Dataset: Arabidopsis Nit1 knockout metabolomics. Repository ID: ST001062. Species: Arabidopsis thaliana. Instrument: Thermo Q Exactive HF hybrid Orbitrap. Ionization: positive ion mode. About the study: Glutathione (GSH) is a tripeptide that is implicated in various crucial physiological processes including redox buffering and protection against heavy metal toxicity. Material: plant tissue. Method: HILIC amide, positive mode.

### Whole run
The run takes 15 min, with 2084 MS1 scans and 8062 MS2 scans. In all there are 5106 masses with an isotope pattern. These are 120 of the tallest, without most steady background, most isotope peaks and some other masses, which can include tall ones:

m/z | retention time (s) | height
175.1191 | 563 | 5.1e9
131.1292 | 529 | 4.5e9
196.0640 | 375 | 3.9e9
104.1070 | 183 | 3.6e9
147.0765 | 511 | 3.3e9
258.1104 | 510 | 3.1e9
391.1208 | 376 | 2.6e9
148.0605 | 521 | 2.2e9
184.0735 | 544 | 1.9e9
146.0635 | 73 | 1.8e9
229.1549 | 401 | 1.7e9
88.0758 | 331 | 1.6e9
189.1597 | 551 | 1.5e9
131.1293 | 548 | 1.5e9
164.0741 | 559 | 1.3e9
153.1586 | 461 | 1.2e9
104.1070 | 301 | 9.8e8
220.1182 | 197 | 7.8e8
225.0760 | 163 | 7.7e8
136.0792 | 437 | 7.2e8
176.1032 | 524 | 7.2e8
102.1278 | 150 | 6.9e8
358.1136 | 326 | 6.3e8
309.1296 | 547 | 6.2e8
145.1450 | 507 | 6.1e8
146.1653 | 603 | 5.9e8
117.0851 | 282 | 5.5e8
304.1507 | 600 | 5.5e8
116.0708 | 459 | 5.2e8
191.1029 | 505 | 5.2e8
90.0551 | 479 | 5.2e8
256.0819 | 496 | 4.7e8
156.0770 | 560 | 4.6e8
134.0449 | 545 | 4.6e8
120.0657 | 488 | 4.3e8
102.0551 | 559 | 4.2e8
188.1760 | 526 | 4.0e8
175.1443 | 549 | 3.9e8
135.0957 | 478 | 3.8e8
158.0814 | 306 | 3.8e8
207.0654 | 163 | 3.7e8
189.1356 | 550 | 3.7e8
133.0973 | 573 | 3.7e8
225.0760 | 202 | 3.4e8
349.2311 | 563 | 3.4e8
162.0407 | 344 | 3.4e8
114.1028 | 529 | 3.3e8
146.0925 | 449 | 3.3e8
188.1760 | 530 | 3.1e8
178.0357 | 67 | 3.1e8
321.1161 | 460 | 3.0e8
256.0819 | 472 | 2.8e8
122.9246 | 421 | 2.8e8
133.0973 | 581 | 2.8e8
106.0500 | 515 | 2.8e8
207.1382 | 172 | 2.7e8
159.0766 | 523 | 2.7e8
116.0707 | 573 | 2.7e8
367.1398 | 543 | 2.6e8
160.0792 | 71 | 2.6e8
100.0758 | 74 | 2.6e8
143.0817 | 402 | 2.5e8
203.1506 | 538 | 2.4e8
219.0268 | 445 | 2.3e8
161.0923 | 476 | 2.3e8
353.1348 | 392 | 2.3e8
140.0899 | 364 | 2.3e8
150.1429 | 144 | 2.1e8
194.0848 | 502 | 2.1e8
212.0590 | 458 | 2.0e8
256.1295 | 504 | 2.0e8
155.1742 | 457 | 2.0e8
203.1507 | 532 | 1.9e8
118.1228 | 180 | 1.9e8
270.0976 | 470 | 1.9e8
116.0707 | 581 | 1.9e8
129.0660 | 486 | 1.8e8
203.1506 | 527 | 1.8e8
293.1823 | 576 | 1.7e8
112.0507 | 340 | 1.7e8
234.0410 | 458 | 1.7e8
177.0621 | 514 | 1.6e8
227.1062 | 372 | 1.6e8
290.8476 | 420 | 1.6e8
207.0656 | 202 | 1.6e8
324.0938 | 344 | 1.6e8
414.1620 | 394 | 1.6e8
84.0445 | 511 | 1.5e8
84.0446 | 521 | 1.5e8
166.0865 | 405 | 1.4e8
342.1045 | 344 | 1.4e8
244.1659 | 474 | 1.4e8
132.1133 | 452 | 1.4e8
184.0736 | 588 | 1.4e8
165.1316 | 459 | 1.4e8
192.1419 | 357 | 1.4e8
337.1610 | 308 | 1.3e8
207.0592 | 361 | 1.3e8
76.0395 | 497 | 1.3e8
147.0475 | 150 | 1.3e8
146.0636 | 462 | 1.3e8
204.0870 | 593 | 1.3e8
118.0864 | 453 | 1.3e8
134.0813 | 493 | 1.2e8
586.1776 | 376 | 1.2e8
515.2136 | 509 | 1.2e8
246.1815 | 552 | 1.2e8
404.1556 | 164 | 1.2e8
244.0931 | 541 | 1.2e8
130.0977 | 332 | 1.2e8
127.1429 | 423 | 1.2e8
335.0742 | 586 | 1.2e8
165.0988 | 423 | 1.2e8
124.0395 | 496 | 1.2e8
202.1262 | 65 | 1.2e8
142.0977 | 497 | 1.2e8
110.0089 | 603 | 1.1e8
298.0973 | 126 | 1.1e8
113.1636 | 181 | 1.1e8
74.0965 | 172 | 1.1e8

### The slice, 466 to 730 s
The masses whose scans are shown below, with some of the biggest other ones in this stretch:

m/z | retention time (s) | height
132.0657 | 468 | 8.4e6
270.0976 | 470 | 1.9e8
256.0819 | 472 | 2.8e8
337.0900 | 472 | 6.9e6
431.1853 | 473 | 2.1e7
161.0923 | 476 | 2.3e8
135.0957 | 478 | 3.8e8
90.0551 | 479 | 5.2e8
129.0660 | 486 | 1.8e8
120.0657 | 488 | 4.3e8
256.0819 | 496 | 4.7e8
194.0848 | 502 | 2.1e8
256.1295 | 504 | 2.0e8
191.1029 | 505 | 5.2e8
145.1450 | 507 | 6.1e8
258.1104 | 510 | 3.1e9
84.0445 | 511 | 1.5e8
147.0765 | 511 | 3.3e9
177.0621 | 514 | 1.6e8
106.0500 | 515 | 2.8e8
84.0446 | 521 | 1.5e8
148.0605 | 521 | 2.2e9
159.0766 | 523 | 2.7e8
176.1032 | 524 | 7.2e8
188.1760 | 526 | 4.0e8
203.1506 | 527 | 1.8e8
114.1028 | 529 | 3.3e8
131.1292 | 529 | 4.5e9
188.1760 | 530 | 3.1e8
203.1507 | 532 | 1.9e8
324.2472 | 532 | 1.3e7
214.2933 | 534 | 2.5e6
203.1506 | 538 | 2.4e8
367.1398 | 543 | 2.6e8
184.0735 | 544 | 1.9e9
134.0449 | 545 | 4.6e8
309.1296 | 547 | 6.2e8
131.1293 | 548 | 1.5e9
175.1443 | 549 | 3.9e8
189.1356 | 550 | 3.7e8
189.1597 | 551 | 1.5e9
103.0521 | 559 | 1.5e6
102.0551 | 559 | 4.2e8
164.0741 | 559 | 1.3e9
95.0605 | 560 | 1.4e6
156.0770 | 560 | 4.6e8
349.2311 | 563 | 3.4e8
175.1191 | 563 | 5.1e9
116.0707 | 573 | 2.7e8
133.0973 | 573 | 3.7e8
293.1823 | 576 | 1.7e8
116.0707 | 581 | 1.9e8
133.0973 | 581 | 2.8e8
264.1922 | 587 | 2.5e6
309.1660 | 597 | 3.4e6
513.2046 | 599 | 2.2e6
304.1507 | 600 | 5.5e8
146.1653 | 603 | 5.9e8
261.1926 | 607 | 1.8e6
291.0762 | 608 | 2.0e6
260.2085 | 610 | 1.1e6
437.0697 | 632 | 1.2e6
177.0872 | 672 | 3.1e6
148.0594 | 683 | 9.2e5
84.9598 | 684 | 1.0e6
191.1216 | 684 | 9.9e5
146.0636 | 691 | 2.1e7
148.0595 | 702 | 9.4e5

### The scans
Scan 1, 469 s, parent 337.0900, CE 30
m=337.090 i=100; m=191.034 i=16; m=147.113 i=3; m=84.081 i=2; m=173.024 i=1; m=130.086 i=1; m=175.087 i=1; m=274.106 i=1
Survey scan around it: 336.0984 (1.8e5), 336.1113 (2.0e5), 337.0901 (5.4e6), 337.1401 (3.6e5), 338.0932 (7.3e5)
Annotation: Small ions: 147.113 C6H15N2O2+, 84.081 C5H10N+.

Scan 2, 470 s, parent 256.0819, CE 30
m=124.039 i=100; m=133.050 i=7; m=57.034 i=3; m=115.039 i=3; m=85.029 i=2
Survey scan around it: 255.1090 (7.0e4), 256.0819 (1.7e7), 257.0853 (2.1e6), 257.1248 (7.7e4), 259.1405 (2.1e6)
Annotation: Likely ribosylnicotinic acid, O=C([O-])c1ccc[n+](C2OC(CO)C(O)C2O)c1 (C11H14NO6, [M]+).
Peak formulas, by exact mass:
124.039 = C6H6NO2+
133.050 = C5H9O4+
Structure candidates for C11H13NO6 [M]+, most likely first:
ribosylnicotinic acid, O=C([O-])c1ccc[n+](C2OC(CO)C(O)C2O)c1 0.83
something else 0.17

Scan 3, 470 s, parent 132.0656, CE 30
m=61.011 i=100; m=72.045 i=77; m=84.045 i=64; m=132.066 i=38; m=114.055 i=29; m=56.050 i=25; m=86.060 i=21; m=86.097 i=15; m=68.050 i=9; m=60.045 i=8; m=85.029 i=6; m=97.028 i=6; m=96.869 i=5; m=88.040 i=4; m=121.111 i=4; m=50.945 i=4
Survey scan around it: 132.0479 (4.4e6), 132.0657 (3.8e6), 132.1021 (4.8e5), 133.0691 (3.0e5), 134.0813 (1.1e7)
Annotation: Composition C5H10NO3+; not identified further. The spectrum may be mixed.
Peak formulas, by exact mass:
56.050 = C3H6N+ loss of C2H4O3
60.045 = C2H6NO+ loss of C3H4O2
68.050 = C4H6N+ loss of CH2O2 + H2O
72.045 = C3H6NO+ loss of C2H4O2
84.045 = C4H6NO+ loss of CH4O2
85.029 = C4H5O2+ loss of CH5NO
86.060 = C4H8NO+ loss of CH2O2
88.040 = C3H6NO2+ loss of C2H4O
97.028 = C5H5O2+ loss of H2O + NH3
114.055 = C5H8NO2+ loss of H2O
132.066 = precursor
Structure candidates for C5H11NO4 [M+H-H2O]+, most likely first:
3-amino-5-(hydroxymethyl)oxolane-2,4-diol, NC1C(O)OC(CO)C1O 0.24
3-amino-2,4,5-trihydroxypentanal, NC(C(O)C=O)C(O)CO 0.12
2-amino-3,4,5-trihydroxypentanal, NC(C=O)C(O)C(O)CO 0.05
4-amino-4-deoxy-arabinopyranose, NC1COC(O)C(O)C1O 0.05
5-(aminomethyl)oxolane-2,3,4-triol, NCC1OC(O)C(O)C1O 0.03
something else 0.51

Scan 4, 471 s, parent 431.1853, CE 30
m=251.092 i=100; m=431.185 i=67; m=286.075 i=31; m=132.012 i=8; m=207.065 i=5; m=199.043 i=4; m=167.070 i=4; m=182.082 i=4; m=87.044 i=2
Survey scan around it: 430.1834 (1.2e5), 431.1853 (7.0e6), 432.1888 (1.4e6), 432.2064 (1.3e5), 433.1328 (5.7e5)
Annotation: Ranked ion formulas (unconfirmed): C19H31N2O7S+, score 0.42.

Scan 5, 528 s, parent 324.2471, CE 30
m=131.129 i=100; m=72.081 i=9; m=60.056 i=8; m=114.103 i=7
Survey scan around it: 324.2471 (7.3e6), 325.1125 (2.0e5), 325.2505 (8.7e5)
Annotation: Small ions: 131.129 C5H15N4+, 114.103 C5H12N3+, 72.081 C4H10N+.

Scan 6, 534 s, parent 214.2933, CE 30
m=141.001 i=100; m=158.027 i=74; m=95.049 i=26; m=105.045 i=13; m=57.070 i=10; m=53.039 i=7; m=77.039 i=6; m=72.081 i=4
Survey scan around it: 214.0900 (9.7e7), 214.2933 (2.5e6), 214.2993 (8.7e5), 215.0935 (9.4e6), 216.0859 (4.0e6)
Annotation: Unassigned. The spectrum may be mixed.

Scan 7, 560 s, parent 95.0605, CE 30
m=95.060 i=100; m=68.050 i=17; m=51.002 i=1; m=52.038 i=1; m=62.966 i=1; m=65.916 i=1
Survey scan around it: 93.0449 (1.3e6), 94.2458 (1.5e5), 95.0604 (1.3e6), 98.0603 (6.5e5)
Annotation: C5H7N2+; most likely C5H6N2 as [M+H]+. No structure assigned.
Peak formulas, by exact mass:
68.050 = C4H6N+ loss of HCN
95.060 = precursor
Structure candidates for C5H6N2 [M+H]+, most likely first:
1-Vinylimidazole, C=Cn1ccnc1 0.28
3-Pyridinamine, Nc1cccnc1 0.05
something else 0.67

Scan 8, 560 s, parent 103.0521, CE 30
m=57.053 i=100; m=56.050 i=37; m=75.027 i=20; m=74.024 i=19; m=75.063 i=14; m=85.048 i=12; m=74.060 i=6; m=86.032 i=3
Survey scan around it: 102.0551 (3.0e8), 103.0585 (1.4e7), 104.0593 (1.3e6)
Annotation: Small ions: 74.024 C2H4NO2+, 56.050 C3H6N+. The spectrum may be mixed.

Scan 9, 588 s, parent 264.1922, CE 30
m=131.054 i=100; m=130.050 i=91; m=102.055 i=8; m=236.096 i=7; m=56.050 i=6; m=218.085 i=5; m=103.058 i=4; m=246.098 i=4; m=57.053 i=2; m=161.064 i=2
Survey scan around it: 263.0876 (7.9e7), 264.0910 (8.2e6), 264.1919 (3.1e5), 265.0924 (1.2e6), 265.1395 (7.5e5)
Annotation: Small ions: 102.055 C4H8NO2+, 56.050 C3H6N+. The spectrum may be mixed.

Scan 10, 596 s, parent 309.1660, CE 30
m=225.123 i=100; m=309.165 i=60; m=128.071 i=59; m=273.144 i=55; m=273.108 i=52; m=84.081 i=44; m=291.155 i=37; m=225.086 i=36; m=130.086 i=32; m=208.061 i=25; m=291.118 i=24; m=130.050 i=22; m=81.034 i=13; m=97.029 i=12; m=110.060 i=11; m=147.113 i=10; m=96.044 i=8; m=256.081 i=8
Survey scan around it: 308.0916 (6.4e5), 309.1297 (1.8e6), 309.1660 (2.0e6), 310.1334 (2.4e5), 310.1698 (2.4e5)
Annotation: C12H25N2O7+; most likely C12H24N2O7 as [M+H]+. No structure assigned.
Peak formulas, by exact mass:
81.034 = C5H5O+
84.081 = C5H10N+
96.044 = C5H6NO+
97.029 = C5H5O2+
110.060 = C6H8NO+
128.071 = C6H10NO2+
130.050 = C5H8NO3+
130.086 = C6H12NO2+
147.113 = C6H15N2O2+
225.086 = C10H13N2O4+
225.123 = C11H17N2O3+
273.144 = C12H21N2O5+ loss of 2 H2O
291.155 = C12H23N2O6+ loss of H2O
309.165 = precursor
Structure candidates for C12H24N2O7 [M+H]+, most likely first:
fructosyl-lysine, NC(CCCCNCC(=O)C(O)C(O)C(O)CO)C(=O)O 0.27
e-Fructoselysine, NC(CCCCNCC1(O)OC(CO)C(O)C1O)C(=O)O 0.04
something else 0.69

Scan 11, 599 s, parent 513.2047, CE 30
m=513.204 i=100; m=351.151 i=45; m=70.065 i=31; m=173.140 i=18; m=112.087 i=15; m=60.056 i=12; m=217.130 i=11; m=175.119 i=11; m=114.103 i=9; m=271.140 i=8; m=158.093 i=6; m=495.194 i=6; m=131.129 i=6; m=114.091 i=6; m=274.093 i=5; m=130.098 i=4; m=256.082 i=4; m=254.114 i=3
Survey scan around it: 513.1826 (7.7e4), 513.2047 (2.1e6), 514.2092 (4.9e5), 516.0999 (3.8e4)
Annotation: C18H33N4O13+; most likely C18H32N4O13 as [M+H]+. No structure assigned.
Peak formulas, by exact mass:
70.065 = C4H8N+
112.087 = C5H10N3+
114.091 = C6H12NO+
114.103 = C5H12N3+
130.098 = C5H12N3O+
131.129 = C5H15N4+
158.093 = C6H12N3O2+
173.140 = C7H17N4O+
175.119 = C6H15N4O2+
217.130 = C8H17N4O3+
254.114 = C11H16N3O4+
256.082 = C11H14NO6+
271.140 = C11H19N4O4+
274.093 = C11H16NO7+
351.151 = C12H23N4O8+
495.194 = C18H31N4O12+ loss of H2O
513.204 = precursor

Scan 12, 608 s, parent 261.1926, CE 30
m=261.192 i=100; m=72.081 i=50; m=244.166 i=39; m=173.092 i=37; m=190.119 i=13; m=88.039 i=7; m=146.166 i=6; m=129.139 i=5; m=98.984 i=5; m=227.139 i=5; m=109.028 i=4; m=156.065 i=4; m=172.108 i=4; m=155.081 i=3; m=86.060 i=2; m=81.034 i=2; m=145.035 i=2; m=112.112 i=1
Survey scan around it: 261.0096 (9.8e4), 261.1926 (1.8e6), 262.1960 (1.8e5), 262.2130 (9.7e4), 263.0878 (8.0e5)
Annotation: C11H25N4O3+; most likely C11H24N4O3 as [M+H]+. No structure assigned.
Peak formulas, by exact mass:
72.081 = C4H10N+
81.034 = C5H5O+
86.060 = C4H8NO+
88.039 = C3H6NO2+
109.028 = C6H5O2+
129.139 = C7H17N2+
146.166 = C7H20N3+
172.108 = C7H14N3O2+ loss of C4H11NO
173.092 = C7H13N2O3+ loss of C4H12N2
190.119 = C7H16N3O3+ loss of C4H9N
244.166 = C11H22N3O3+ loss of NH3
261.192 = precursor
Structure candidates for C11H24N4O3 [M+H]+, most likely first:
NCCCCNCCCNC(=O)C(N)CC(=O)O (in silico) 0.16
something else 0.84

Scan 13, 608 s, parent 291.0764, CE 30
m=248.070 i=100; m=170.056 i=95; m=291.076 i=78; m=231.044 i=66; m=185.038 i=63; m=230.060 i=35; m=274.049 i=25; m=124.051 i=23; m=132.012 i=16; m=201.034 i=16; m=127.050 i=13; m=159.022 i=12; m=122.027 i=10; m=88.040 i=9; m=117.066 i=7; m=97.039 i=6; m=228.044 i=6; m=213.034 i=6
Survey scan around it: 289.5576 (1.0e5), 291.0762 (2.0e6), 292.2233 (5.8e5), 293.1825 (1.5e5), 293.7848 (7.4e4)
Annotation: C9H15N4O5S+; most likely C9H14N4O5S as [M+H]+. No structure assigned.
Peak formulas, by exact mass:
88.040 = C3H6NO2+
97.039 = C4H5N2O+
117.066 = C4H9N2O2+
122.027 = C3H8NO2S+
124.051 = C5H6N3O+
127.050 = C5H7N2O2+
132.012 = C4H6NO2S+
159.022 = C5H7N2O2S+
170.056 = C6H8N3O3+
185.038 = C7H9N2O2S+
201.034 = C7H9N2O3S+ loss of C2H6N2O2
213.034 = C8H9N2O3S+ loss of CH6N2O2
228.044 = C8H10N3O3S+ loss of CH5NO2
230.060 = C8H12N3O3S+ loss of CH3NO2
231.044 = C8H11N2O4S+ loss of CH4N2O
248.070 = C8H14N3O4S+ loss of HNCO
274.049 = C9H12N3O5S+ loss of NH3
291.076 = precursor

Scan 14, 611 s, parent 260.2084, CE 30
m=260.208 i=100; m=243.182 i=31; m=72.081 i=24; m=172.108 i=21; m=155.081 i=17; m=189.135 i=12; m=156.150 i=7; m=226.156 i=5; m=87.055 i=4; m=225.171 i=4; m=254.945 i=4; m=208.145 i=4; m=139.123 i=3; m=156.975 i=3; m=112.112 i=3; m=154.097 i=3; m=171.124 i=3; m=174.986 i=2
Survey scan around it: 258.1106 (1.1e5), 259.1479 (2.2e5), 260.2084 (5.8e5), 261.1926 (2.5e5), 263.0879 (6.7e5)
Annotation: Formula only (level 4): C11H25N5O2, [M+H]+.
Peak formulas, by exact mass:
72.081 = C4H10N+
87.055 = C3H7N2O+
112.112 = C7H14N+
139.123 = C8H15N2+
156.150 = C8H18N3+
171.124 = C7H15N4O+ loss of C4H11NO
172.108 = C7H14N3O2+ loss of C4H12N2
189.135 = C7H17N4O2+ loss of C4H9N
225.171 = C11H21N4O+ loss of H2O + NH3
243.182 = C11H23N4O2+ loss of NH3
260.208 = precursor

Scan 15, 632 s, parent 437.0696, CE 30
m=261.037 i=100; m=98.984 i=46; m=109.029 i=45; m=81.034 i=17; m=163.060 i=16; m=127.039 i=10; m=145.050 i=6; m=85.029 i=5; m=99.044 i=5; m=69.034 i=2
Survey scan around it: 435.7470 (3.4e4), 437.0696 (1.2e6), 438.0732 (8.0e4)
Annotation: C12H22O15P+; most likely C12H21O15P as [M+H]+. No structure assigned.
Peak formulas, by exact mass:
81.034 = C5H5O+
85.029 = C4H5O2+
98.984 = H4O4P+
99.044 = C5H7O2+
109.029 = C6H5O2+
127.039 = C6H7O3+
145.050 = C6H9O4+
163.060 = C6H11O5+
261.037 = C6H14O9P+
Structure candidates for C12H21O15P [M+H]+, most likely first:
O=C(O)C1OC(OC2C(O)C(O)C(O)C(OP(=O)(O)O)C2O)C(O)C(O)C1O (in silico) 0.06
O=C(O)C1OC(OC2C(O)C(O)C(O)C(O)C2OP(=O)(O)O)C(O)C(O)C1O (in silico) 0.05
something else 0.89

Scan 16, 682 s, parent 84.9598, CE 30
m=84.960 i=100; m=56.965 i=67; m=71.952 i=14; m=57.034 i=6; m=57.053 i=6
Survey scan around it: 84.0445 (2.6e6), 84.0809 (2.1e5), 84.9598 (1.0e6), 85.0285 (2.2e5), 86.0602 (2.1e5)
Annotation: Reads as inorganic or metal-containing ion.

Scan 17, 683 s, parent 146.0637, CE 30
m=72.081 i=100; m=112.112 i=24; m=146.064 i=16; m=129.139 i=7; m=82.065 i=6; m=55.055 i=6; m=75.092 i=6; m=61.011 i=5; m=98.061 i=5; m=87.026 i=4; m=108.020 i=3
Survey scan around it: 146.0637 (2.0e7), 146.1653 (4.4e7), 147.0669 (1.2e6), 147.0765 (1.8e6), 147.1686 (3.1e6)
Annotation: C6H12NOS+; most likely C6H11NOS as [M+H]+. No structure assigned. The spectrum may be mixed.
Peak formulas, by exact mass:
55.055 = C4H7+ loss of C2H5NOS
61.011 = C2H5S+ loss of C4H7NO
72.081 = C4H10N+ loss of C2H2OS
82.065 = C5H8N+ loss of CH4OS
98.061 = C5H8NO+ loss of CH4S
146.064 = precursor
Structure candidates for C6H11NOS [M+H]+, most likely first:
2-propan-2-yl-1,3-thiazolidin-4-one, CC(C)C1NC(=O)CS1 0.12
6,6-dimethylthiomorpholin-3-one, CC1(C)CNC(=O)CS1 0.05
2-propyl-1,3-thiazolidin-4-one, CCCC1NC(=O)CS1 0.04
something else 0.79

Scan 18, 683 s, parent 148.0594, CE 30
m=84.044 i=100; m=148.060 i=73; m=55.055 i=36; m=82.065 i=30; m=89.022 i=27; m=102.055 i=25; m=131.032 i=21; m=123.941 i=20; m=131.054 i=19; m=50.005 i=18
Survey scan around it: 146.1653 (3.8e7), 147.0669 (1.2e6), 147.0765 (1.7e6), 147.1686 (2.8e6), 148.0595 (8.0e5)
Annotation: Losses from the precursor: NH3 to 131.032, CH2O2 to 102.055, CH2O2 + H2O to 84.044. Small ions: 102.055 C4H8NO2+, 84.044 C4H6NO+, 82.065 C5H8N+.

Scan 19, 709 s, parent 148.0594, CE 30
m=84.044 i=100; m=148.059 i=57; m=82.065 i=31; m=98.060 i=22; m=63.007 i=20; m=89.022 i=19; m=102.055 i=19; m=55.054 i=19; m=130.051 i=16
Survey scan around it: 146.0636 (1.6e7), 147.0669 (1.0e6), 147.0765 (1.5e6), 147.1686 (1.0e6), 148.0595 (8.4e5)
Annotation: Losses from the precursor: CH2O2 to 102.055, CH2O2 + H2O to 84.044. Small ions: 130.051 C5H8NO3+, 102.055 C4H8NO2+, 98.060 C5H8NO+, 84.044 C4H6NO+, 82.065 C5H8N+.

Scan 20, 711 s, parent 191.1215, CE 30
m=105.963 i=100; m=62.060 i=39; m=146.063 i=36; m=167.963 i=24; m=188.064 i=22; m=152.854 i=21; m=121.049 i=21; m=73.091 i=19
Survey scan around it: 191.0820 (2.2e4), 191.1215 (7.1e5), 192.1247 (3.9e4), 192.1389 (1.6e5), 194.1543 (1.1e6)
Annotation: Reads as inorganic or metal-containing ion. This scan alone may not settle the call.

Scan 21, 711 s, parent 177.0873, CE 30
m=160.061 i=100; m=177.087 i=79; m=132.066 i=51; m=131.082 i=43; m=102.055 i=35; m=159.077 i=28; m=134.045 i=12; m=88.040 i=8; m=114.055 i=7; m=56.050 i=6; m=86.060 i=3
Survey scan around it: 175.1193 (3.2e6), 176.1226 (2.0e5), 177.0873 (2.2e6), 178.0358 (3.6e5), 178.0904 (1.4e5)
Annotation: Likely 2-[2-aminoethyl(carboxymethyl)amino]acetic acid, NCCN(CC(=O)O)CC(=O)O (C6H12N2O4, [M+H]+).
Peak formulas, by exact mass:
56.050 = C3H6N+
88.040 = C3H6NO2+ loss of C3H7NO2
102.055 = C4H8NO2+ loss of C2H5NO2
114.055 = C5H8NO2+ loss of CH5NO2
131.082 = C5H11N2O2+ loss of CH2O2
132.066 = C5H10NO3+ loss of CH3NO
134.045 = C4H8NO4+ loss of C2H5N
159.077 = C6H11N2O3+ loss of H2O
160.061 = C6H10NO4+ loss of NH3
177.087 = precursor
Structure candidates for C6H12N2O4 [M+H]+, most likely first:
2-[2-aminoethyl(carboxymethyl)amino]acetic acid, NCCN(CC(=O)O)CC(=O)O 0.71
Ethylenediaminediacetic acid, O=C(O)CNCCNCC(=O)O 0.04
something else 0.25

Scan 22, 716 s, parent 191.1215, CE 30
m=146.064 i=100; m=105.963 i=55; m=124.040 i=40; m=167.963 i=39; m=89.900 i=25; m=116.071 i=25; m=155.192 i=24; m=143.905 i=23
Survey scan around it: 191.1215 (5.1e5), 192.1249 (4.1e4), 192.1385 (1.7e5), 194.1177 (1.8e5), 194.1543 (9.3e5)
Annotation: Best ion formula, uncertain: C8H19N2OS+.

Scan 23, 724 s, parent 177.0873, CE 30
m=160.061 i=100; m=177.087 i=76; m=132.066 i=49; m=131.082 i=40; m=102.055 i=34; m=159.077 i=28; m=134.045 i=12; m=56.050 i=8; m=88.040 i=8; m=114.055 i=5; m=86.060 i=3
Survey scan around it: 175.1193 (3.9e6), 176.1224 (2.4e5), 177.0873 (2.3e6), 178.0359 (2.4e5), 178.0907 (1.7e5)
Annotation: Likely 2-[2-aminoethyl(carboxymethyl)amino]acetic acid, NCCN(CC(=O)O)CC(=O)O (C6H12N2O4, [M+H]+).
Peak formulas, by exact mass:
56.050 = C3H6N+
88.040 = C3H6NO2+ loss of C3H7NO2
102.055 = C4H8NO2+ loss of C2H5NO2
114.055 = C5H8NO2+ loss of CH5NO2
131.082 = C5H11N2O2+ loss of CH2O2
132.066 = C5H10NO3+ loss of CH3NO
134.045 = C4H8NO4+ loss of C2H5N
159.077 = C6H11N2O3+ loss of H2O
160.061 = C6H10NO4+ loss of NH3
177.087 = precursor
Structure candidates for C6H12N2O4 [M+H]+, most likely first:
2-[2-aminoethyl(carboxymethyl)amino]acetic acid, NCCN(CC(=O)O)CC(=O)O 0.71
Ethylenediaminediacetic acid, O=C(O)CNCCNCC(=O)O 0.04
something else 0.25

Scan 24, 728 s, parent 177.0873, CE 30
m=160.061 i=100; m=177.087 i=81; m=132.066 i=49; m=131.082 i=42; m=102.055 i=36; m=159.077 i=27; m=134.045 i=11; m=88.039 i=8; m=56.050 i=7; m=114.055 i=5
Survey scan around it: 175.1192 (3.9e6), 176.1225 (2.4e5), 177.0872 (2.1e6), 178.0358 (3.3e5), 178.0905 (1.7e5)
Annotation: Likely 2-[2-aminoethyl(carboxymethyl)amino]acetic acid, NCCN(CC(=O)O)CC(=O)O (C6H12N2O4, [M+H]+).
Peak formulas, by exact mass:
56.050 = C3H6N+
88.039 = C3H6NO2+ loss of C3H7NO2
102.055 = C4H8NO2+ loss of C2H5NO2
114.055 = C5H8NO2+ loss of CH5NO2
131.082 = C5H11N2O2+ loss of CH2O2
132.066 = C5H10NO3+ loss of CH3NO
134.045 = C4H8NO4+ loss of C2H5N
159.077 = C6H11N2O3+ loss of H2O
160.061 = C6H10NO4+ loss of NH3
177.087 = precursor
Structure candidates for C6H12N2O4 [M+H]+, most likely first:
2-[2-aminoethyl(carboxymethyl)amino]acetic acid, NCCN(CC(=O)O)CC(=O)O 0.71
Ethylenediaminediacetic acid, O=C(O)CNCCNCC(=O)O 0.04
something else 0.25

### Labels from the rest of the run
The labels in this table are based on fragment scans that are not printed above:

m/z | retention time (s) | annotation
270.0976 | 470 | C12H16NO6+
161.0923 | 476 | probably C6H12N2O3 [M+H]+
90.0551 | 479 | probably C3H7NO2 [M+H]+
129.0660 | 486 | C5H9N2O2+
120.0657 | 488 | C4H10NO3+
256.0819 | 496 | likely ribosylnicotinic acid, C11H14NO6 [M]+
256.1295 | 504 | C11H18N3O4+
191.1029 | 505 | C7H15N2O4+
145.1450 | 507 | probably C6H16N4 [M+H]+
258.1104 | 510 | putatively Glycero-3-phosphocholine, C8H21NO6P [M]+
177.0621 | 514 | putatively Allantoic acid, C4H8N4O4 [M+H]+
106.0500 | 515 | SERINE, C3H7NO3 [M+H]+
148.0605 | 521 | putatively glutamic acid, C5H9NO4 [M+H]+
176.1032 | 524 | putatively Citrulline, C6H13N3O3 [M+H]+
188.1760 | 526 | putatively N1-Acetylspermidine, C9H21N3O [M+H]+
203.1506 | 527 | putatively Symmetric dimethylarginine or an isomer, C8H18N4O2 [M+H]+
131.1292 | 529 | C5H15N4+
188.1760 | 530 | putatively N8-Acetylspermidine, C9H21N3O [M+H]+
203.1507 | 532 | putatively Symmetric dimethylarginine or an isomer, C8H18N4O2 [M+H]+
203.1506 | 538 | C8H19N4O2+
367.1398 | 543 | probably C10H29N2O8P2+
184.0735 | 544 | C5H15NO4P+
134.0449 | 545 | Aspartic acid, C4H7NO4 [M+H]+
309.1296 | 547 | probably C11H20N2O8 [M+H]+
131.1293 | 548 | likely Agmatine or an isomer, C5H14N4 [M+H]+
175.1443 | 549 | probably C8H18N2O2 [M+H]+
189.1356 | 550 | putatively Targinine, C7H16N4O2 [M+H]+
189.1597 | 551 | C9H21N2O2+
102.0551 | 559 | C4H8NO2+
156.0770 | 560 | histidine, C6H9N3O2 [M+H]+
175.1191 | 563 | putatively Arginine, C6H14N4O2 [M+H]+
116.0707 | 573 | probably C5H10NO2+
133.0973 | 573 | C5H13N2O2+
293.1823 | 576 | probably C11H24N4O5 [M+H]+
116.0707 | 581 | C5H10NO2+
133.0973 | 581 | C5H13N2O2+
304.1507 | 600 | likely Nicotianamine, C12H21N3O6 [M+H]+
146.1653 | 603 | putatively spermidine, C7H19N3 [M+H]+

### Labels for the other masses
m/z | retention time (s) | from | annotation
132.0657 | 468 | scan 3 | C5H10NO3+ (the spectrum may be mixed)
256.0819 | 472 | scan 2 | likely ribosylnicotinic acid, C11H14NO6 [M]+
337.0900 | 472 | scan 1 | unknown
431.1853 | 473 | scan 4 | unknown
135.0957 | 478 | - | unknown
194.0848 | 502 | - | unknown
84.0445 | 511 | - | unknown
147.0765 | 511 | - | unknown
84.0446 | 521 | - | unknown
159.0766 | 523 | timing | probably [M+H-NH3]+ of the molecule that gives 176.1032 (putatively Citrulline)
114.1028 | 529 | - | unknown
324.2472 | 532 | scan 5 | unknown
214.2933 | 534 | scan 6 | unknown
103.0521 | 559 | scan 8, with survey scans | probably an isotope peak of 102.0551
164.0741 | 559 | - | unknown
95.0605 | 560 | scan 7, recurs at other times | probably C5H6N2 [M+H]+ (perhaps background, or a peak's tail)
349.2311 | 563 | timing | probably [2M+H]+ of the molecule that gives 175.1191 (putatively Arginine)
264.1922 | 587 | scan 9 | unknown
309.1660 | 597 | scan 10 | probably C12H24N2O7 [M+H]+
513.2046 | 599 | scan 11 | probably C18H32N4O13 [M+H]+
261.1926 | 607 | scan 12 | probably C11H24N4O3 [M+H]+
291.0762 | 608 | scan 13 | probably C9H14N4O5S [M+H]+
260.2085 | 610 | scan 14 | probably C11H25N5O2 [M+H]+
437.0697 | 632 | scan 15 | probably C12H21O15P [M+H]+
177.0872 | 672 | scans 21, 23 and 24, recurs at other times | likely 2-[2-aminoethyl(carboxymethyl)amino]acetic acid, C6H12N2O4 [M+H]+, usually a lab contaminant (perhaps background, or a peak's tail)
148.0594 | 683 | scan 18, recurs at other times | unknown (perhaps background, or a peak's tail)
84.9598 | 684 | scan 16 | probably an inorganic or metal-containing ion
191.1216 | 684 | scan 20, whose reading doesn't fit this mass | unknown
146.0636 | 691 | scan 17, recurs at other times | probably C6H11NOS [M+H]+ (the spectrum may be mixed) (perhaps background, or a peak's tail)
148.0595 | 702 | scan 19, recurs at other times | unknown (perhaps background, or a peak's tail)

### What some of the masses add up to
- At 524 s, 2 masses probably come from one molecule, putatively Citrulline (C6H13N3O3): 176.1032 [M+H]+ and 159.0766 [M+H-NH3]+.
- At 563 s, 2 masses probably come from one molecule, putatively Arginine (C6H14N4O2): 175.1191 [M+H]+ and 349.2311 [2M+H]+.